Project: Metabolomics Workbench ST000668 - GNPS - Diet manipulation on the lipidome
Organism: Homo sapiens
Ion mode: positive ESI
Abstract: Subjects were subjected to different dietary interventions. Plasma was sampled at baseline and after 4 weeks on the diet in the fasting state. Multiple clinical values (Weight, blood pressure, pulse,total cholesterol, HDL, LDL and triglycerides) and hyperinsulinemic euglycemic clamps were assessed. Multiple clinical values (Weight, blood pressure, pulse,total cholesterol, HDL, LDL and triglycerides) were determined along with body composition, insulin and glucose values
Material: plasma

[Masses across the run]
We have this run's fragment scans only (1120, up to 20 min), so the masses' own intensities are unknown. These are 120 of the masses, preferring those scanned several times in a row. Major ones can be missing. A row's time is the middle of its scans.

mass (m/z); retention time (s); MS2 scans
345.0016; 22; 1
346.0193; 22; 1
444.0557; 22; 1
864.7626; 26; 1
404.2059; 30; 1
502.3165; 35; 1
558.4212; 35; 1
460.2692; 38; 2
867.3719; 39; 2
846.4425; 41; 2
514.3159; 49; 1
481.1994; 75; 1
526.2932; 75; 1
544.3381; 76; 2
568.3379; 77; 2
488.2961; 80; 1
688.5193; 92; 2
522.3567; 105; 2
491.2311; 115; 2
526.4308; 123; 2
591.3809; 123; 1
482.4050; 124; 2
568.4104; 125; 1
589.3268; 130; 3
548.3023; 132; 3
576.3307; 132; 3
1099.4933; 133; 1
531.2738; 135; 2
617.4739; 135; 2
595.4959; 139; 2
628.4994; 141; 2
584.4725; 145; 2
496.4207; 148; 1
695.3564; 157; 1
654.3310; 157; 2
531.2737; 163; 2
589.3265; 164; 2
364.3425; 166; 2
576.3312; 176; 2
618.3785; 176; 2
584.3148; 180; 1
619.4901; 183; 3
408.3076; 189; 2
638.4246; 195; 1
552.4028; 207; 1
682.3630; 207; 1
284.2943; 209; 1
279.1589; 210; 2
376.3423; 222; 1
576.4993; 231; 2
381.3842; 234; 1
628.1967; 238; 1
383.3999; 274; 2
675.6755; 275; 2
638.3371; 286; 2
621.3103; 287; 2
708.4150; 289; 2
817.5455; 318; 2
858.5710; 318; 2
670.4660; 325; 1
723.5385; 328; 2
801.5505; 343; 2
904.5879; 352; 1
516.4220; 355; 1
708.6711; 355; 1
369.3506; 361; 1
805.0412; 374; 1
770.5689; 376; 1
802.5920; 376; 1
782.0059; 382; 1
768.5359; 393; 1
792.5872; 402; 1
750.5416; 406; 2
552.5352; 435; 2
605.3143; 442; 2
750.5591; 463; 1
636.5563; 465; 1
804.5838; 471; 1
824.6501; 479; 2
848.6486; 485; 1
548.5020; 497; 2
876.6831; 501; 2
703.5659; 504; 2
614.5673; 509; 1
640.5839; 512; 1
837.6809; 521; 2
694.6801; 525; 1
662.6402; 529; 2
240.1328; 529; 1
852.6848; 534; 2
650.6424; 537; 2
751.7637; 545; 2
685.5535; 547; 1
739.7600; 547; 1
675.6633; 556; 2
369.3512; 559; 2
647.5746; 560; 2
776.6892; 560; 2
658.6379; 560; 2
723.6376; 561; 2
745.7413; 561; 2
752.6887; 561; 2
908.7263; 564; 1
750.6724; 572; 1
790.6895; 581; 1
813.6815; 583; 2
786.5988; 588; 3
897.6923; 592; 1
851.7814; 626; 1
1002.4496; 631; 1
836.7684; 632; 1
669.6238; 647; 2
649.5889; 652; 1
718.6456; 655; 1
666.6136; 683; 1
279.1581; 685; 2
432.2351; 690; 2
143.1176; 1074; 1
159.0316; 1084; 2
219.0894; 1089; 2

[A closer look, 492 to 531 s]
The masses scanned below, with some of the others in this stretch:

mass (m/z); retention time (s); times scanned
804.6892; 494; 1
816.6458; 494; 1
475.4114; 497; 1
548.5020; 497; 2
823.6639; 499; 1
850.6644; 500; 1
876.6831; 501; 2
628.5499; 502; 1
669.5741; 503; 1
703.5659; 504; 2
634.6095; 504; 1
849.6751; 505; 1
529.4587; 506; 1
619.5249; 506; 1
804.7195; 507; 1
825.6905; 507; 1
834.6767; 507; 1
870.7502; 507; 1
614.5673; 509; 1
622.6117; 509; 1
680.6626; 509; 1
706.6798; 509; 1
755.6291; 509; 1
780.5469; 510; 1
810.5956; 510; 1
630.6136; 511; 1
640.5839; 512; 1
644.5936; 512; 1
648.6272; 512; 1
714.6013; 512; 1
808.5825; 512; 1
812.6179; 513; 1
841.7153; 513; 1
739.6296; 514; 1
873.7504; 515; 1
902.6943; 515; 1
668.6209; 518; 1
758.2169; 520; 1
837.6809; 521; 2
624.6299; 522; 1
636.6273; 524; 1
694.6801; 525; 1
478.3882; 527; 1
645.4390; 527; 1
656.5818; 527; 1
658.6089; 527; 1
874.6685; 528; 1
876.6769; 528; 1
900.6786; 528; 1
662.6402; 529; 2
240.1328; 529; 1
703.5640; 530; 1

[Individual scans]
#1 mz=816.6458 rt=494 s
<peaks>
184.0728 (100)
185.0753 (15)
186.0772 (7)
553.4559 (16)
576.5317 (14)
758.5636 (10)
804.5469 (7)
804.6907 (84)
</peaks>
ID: [M+H]+ of PC 38:1, C46H90NO8P (rule-based lipid annotation).
Peaks:
  184.0728 = C5H15NO4P+
  553.4559 = C30H66O6P+
  576.5317 = C37H70NO3+

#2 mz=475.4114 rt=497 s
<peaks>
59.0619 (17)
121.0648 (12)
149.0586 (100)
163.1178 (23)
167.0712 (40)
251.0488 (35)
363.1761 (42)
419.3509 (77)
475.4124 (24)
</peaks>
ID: Tentatively octadecyl 3-(3-tert-butyl-4-hydroxyphenyl)propanoate, CCCCCCCCCCCCCCCCCCOC(=O)CCc1ccc(O)c(C(C)(C)C)c1 or a related isomer (C31H54O3, [M+H]+). Likely class: Fatty Acyls.
Peaks:
  121.0648 = C8H9O+
  149.0586 = C9H9O2+
  419.3509 = C27H47O3+ (loss of C4H8)
  475.4124 = C31H55O3+ (precursor)

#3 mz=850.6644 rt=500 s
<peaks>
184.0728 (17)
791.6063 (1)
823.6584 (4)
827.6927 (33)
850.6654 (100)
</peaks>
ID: [M+H]+ of PC O-42:5, C50H92NO7P (rule-based lipid annotation). Only the total of carbons and double bonds is known.
Peaks:
  184.0728 = C5H15NO4P+
  823.6584 = C49H92O7P+ (loss of HCN)
  850.6654 = C50H93NO7P+ (precursor)

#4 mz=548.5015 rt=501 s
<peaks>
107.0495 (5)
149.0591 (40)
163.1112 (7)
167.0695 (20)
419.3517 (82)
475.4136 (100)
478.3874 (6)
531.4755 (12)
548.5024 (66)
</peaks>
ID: Likely Irganox 1076, CCCCCCCCCCCCCCCCCCOC(=O)CCc1cc(C(C)(C)C)c(O)c(C(C)(C)C)c1 or a close isomer (C35H62O3, [M+NH4]+). Likely class: Fatty Acyls.
Peaks:
  107.0495 = C7H7O+
  149.0591 = C9H9O2+
  163.1112 = C11H15O+
  167.0695 = C9H11O3+
  419.3517 = C27H47O3+
  475.4136 = C31H55O3+ (loss of C4H11N)
  531.4755 = C35H63O3+ (loss of NH3)
  548.5024 = C35H66NO3+ (precursor)

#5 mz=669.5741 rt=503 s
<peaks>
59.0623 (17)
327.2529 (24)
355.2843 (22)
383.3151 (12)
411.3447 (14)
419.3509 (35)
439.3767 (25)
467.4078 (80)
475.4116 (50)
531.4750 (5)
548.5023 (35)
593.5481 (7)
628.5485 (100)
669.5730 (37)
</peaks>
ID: Tentative composition C39H77N2O6+. This ion alone may not settle the call.
Peaks:
  327.2529 = C19H35O4+
  355.2843 = C21H39O4+
  383.3151 = C23H43O4+
  411.3447 = C25H47O4+
  439.3767 = C27H51O4+
  467.4078 = C29H55O4+
  475.4116 = C26H55N2O5+
  531.4750 = C30H63N2O5+
  548.5023 = C35H66NO3+
  593.5481 = C38H73O4+ (loss of CH4N2O2)
  628.5485 = C37H74NO6+ (loss of C2H3N)
  669.5730 = C39H77N2O6+ (precursor)

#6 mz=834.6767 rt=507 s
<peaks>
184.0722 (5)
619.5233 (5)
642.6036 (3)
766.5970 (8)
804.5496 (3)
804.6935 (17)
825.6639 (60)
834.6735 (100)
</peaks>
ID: The ion is C48H93NNaO8+. This ion alone may not settle the call.

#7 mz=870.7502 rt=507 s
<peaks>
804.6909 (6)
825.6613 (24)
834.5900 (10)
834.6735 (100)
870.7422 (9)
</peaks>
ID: Tentative composition C55H100NO6+. This scan alone may not settle the call. Some main peaks are unassigned, so the spectrum may be mixed.

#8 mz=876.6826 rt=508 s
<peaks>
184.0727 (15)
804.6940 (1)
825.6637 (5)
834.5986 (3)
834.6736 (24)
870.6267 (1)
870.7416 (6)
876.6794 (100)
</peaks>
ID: Level 3: PC O-44:6 | C52H94NO7P | [M+H]+. Only the total of carbons and double bonds is known.
Peaks:
  184.0727 = C5H15NO4P+
  804.6940 = C50H95NO4P+ (loss of C2O3)
  825.6637 = C48H92NO7P+•
  834.6736 = C50H93NO6P+ (loss of C2H2O)
  876.6794 = C52H95NO7P+ (precursor)

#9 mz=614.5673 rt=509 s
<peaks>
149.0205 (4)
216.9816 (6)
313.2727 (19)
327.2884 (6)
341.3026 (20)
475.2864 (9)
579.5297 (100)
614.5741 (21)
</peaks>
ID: [M+NH4]+ of DG 16:0_18:0, C37H72O5 (rule-based lipid annotation).
Peaks:
  313.2727 = C19H37O3+
  327.2884 = C20H39O3+
  341.3026 = C21H41O3+
  614.5741 = C37H76NO5+ (precursor)

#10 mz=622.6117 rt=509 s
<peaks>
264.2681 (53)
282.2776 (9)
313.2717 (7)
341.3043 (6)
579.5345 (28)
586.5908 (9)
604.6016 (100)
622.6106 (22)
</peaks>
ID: The fragments point to ceramide: Cer 18:1;O2/22:0, C40H79NO3, [M+H]+.
Peaks:
  264.2681 = C18H34N+
  282.2776 = C18H36NO+
  313.2717 = C19H37O3+
  341.3043 = C21H41O3+
  586.5908 = C40H76NO+ (loss of 2 H2O)
  604.6016 = C40H78NO2+ (loss of H2O)
  622.6106 = C40H80NO3+ (precursor)

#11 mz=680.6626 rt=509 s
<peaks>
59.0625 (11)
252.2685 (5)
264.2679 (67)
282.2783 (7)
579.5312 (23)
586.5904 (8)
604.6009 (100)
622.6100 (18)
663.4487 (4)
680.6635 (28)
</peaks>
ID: Tentative formulas, best first: C42H86N3O3+, score 0.24.

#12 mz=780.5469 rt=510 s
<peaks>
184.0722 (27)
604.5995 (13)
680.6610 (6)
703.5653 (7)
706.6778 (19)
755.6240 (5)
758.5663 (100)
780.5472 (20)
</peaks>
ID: Tentative composition C42H80NNaO8P+. This ion alone may not settle the call. Some main peaks are unassigned, so the spectrum may be mixed.

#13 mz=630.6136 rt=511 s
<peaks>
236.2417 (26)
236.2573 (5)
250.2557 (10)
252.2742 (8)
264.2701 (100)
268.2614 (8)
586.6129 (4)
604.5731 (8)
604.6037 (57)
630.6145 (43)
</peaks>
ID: Tentative composition C42H80NO2+. This scan alone may not settle the call.

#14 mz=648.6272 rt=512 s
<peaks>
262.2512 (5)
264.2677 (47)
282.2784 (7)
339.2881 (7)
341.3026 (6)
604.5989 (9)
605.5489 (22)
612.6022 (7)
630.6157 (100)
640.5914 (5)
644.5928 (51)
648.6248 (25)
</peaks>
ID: Level 3: Cer 18:1;O2/24:1 | C42H81NO3 | [M+H]+.
Peaks:
  262.2512 = C18H32N+
  264.2677 = C18H34N+
  282.2784 = C18H36NO+
  339.2881 = C21H39O3+
  341.3026 = C21H41O3+
  604.5989 = C40H78NO2+ (loss of C2H4O)
  630.6157 = C42H80NO2+ (loss of H2O)
  648.6248 = C42H82NO3+ (precursor)

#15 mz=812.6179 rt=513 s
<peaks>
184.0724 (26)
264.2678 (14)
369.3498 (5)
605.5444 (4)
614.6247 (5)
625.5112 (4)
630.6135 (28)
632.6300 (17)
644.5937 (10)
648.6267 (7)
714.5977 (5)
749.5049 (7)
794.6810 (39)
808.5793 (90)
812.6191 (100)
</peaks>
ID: Tentative composition C46H87NO8P+. This scan alone may not settle the call.

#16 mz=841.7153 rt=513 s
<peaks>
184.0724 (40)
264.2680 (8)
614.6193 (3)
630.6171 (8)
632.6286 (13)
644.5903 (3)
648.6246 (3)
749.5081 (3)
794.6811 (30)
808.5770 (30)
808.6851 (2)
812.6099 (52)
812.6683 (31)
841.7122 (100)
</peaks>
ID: [M+H]+ of SM 44:2;O2, C49H97N2O6P (rule-based lipid annotation).
Peaks:
  184.0724 = C5H15NO4P+
  264.2680 = C18H34N+
  614.6193 = C42H80NO+
  630.6171 = C42H80NO2+
  648.6246 = C42H82NO3+
  794.6811 = C48H93NO5P+ (loss of CH5NO)
  841.7122 = C49H98N2O6P+ (precursor)

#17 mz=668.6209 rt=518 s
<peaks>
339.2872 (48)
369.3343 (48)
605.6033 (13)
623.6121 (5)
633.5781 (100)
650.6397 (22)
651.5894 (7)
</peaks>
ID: DG 18:1_20:0, C41H78O5, [M+NH4]+; diacylglycerol by its class-specific fragments.
Peaks:
  339.2872 = C21H39O3+
  369.3343 = C23H45O3+
  633.5781 = C41H77O4+ (loss of H2O + NH3)
  651.5894 = C41H79O5+ (loss of NH3)

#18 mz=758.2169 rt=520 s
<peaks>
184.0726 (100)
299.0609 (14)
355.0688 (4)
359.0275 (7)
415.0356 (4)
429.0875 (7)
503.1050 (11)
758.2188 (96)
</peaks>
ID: Reads as siloxane background ion.

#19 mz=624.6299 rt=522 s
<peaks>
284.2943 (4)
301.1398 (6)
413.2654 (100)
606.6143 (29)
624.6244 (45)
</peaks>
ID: Tentative composition C40H82NO3+. Some main peaks are unassigned, so the spectrum may be mixed.

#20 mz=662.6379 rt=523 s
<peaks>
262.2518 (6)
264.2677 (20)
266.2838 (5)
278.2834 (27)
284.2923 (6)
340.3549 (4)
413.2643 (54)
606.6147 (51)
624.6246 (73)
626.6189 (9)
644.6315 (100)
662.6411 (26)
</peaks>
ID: C43H84NO3+; most likely C43H83NO3 as [M+H]+. No structure assigned.
Peaks:
  262.2518 = C18H32N+
  264.2677 = C18H34N+
  266.2838 = C18H36N+
  278.2834 = C19H36N+
  340.3549 = C22H46NO+
  606.6147 = C40H80NO2+ (loss of C3H4O)
  624.6246 = C40H82NO3+ (loss of C3H2)
  626.6189 = C43H80NO+ (loss of 2 H2O)
  644.6315 = C43H82NO2+ (loss of H2O)
  662.6411 = C43H84NO3+ (precursor)

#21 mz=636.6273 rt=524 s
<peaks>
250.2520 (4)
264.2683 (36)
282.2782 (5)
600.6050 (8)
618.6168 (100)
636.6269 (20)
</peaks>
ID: ceramide; Cer 18:1;O2/23:0; C41H81NO3; [M+H]+.
Peaks:
  250.2520 = C17H32N+
  264.2683 = C18H34N+
  282.2782 = C18H36NO+
  600.6050 = C41H78NO+ (loss of 2 H2O)
  618.6168 = C41H80NO2+ (loss of H2O)
  636.6269 = C41H82NO3+ (precursor)

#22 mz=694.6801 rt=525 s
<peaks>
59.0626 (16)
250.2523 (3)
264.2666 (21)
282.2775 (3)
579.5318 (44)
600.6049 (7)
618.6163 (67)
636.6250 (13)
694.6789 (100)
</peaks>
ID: Reads as inorganic or metal-containing ion. This scan alone may not settle the call.

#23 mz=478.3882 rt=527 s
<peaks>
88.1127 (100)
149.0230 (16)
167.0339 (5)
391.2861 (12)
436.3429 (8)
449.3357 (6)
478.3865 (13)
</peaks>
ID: Tentative composition C29H52NO4+.
Peaks:
  88.1127 = C5H14N+
  149.0230 = C8H5O3+
  167.0339 = C8H7O4+
  436.3429 = C26H46NO4+ (loss of C3H6)
  478.3865 = C29H52NO4+ (precursor)

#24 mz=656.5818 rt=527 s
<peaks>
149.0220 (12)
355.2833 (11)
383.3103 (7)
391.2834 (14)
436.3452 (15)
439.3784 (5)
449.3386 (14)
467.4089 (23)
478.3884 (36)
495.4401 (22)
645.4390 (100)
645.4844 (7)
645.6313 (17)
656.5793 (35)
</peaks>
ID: Lipid: TG 36:0 (C39H74O6, [M+NH4]+).
Peaks:
  355.2833 = C21H39O4+
  439.3784 = C27H51O4+
  467.4089 = C29H55O4+
  495.4401 = C31H59O4+
  656.5793 = C39H78NO6+ (precursor)

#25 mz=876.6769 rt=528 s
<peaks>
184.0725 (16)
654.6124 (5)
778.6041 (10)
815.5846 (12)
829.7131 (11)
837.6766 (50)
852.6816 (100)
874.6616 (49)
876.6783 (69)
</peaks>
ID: Tentative composition C52H95NO7P+. This scan alone may not settle the call.

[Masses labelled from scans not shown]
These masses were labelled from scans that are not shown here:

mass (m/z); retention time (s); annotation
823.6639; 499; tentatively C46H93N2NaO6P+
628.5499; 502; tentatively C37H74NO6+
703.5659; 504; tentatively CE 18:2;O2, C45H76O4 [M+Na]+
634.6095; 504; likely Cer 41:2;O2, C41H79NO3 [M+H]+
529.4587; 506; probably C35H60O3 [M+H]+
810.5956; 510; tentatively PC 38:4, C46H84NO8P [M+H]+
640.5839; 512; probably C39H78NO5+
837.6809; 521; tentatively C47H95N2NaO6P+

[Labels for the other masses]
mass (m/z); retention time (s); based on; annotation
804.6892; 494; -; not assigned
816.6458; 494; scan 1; PC 38:1, C46H90NO8P [M+H]+
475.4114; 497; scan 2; tentatively octadecyl 3-(3-tert-butyl-4-hydroxyphenyl)propanoate or an isomer, C31H54O3 [M+H]+, usually a lab contaminant
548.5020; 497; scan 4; likely Irganox 1076 or an isomer, C35H62O3 [M+NH4]+, usually a lab contaminant
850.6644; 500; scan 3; PC O-42:5, C50H92NO7P [M+H]+
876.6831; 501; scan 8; PC O-44:6, C52H94NO7P [M+H]+
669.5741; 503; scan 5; tentatively C39H77N2O6+
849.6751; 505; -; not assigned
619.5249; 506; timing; probably [M+Na]+ of the molecule that gives 614.5673 (DG 16:0_18:0)
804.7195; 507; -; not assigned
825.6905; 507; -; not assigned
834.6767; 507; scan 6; probably C48H93NNaO8+
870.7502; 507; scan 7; tentatively C55H100NO6+ (the spectrum may be mixed)
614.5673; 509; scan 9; DG 16:0_18:0, C37H72O5 [M+NH4]+
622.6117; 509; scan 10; Cer 18:1;O2/22:0, C40H79NO3 [M+H]+
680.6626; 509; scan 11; not assigned
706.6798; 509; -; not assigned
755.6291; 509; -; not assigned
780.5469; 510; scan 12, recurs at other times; tentatively C42H80NNaO8P+ (the spectrum may be mixed) (perhaps background, or a peak's tail)
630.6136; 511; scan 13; tentatively C42H80NO2+
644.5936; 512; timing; probably [M+Na]+ of the molecule that gives 622.6117 (Cer 18:1;O2/22:0)
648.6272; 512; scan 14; Cer 18:1;O2/24:1, C42H81NO3 [M+H]+
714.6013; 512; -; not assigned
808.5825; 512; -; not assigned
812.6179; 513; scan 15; tentatively C46H87NO8P+
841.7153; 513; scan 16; SM 44:2;O2, C49H97N2O6P [M+H]+
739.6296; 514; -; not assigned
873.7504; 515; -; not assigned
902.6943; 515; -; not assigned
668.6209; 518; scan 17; DG 18:1_20:0, C41H78O5 [M+NH4]+
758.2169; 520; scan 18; probably a siloxane background ion
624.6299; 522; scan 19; tentatively C40H82NO3+ (the spectrum may be mixed)
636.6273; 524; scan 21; Cer 18:1;O2/23:0, C41H81NO3 [M+H]+
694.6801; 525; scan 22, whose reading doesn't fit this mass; not assigned
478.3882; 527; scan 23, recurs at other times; tentatively C29H52NO4+ (perhaps background, or a peak's tail)
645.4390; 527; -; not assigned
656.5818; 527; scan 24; TG 36:0, C39H74O6 [M+NH4]+
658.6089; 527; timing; probably [M+Na]+ of the molecule that gives 636.6273 (Cer 18:1;O2/23:0)
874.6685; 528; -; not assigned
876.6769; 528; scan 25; tentatively C52H95NO7P+
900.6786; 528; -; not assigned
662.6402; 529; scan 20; probably C43H83NO3 [M+H]+
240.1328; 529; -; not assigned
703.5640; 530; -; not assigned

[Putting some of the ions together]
- At 509 s, 2 masses probably come from one molecule, DG 16:0_18:0 (C37H72O5): 614.5673 [M+NH4]+ and 619.5249 [M+Na]+.
- At 509 s, 2 masses probably come from one molecule, Cer 18:1;O2/22:0 (C40H79NO3): 622.6117 [M+H]+ and 644.5936 [M+Na]+.
- At 524 s, 2 masses probably come from one molecule, Cer 18:1;O2/23:0 (C41H81NO3): 636.6273 [M+H]+ and 658.6089 [M+Na]+.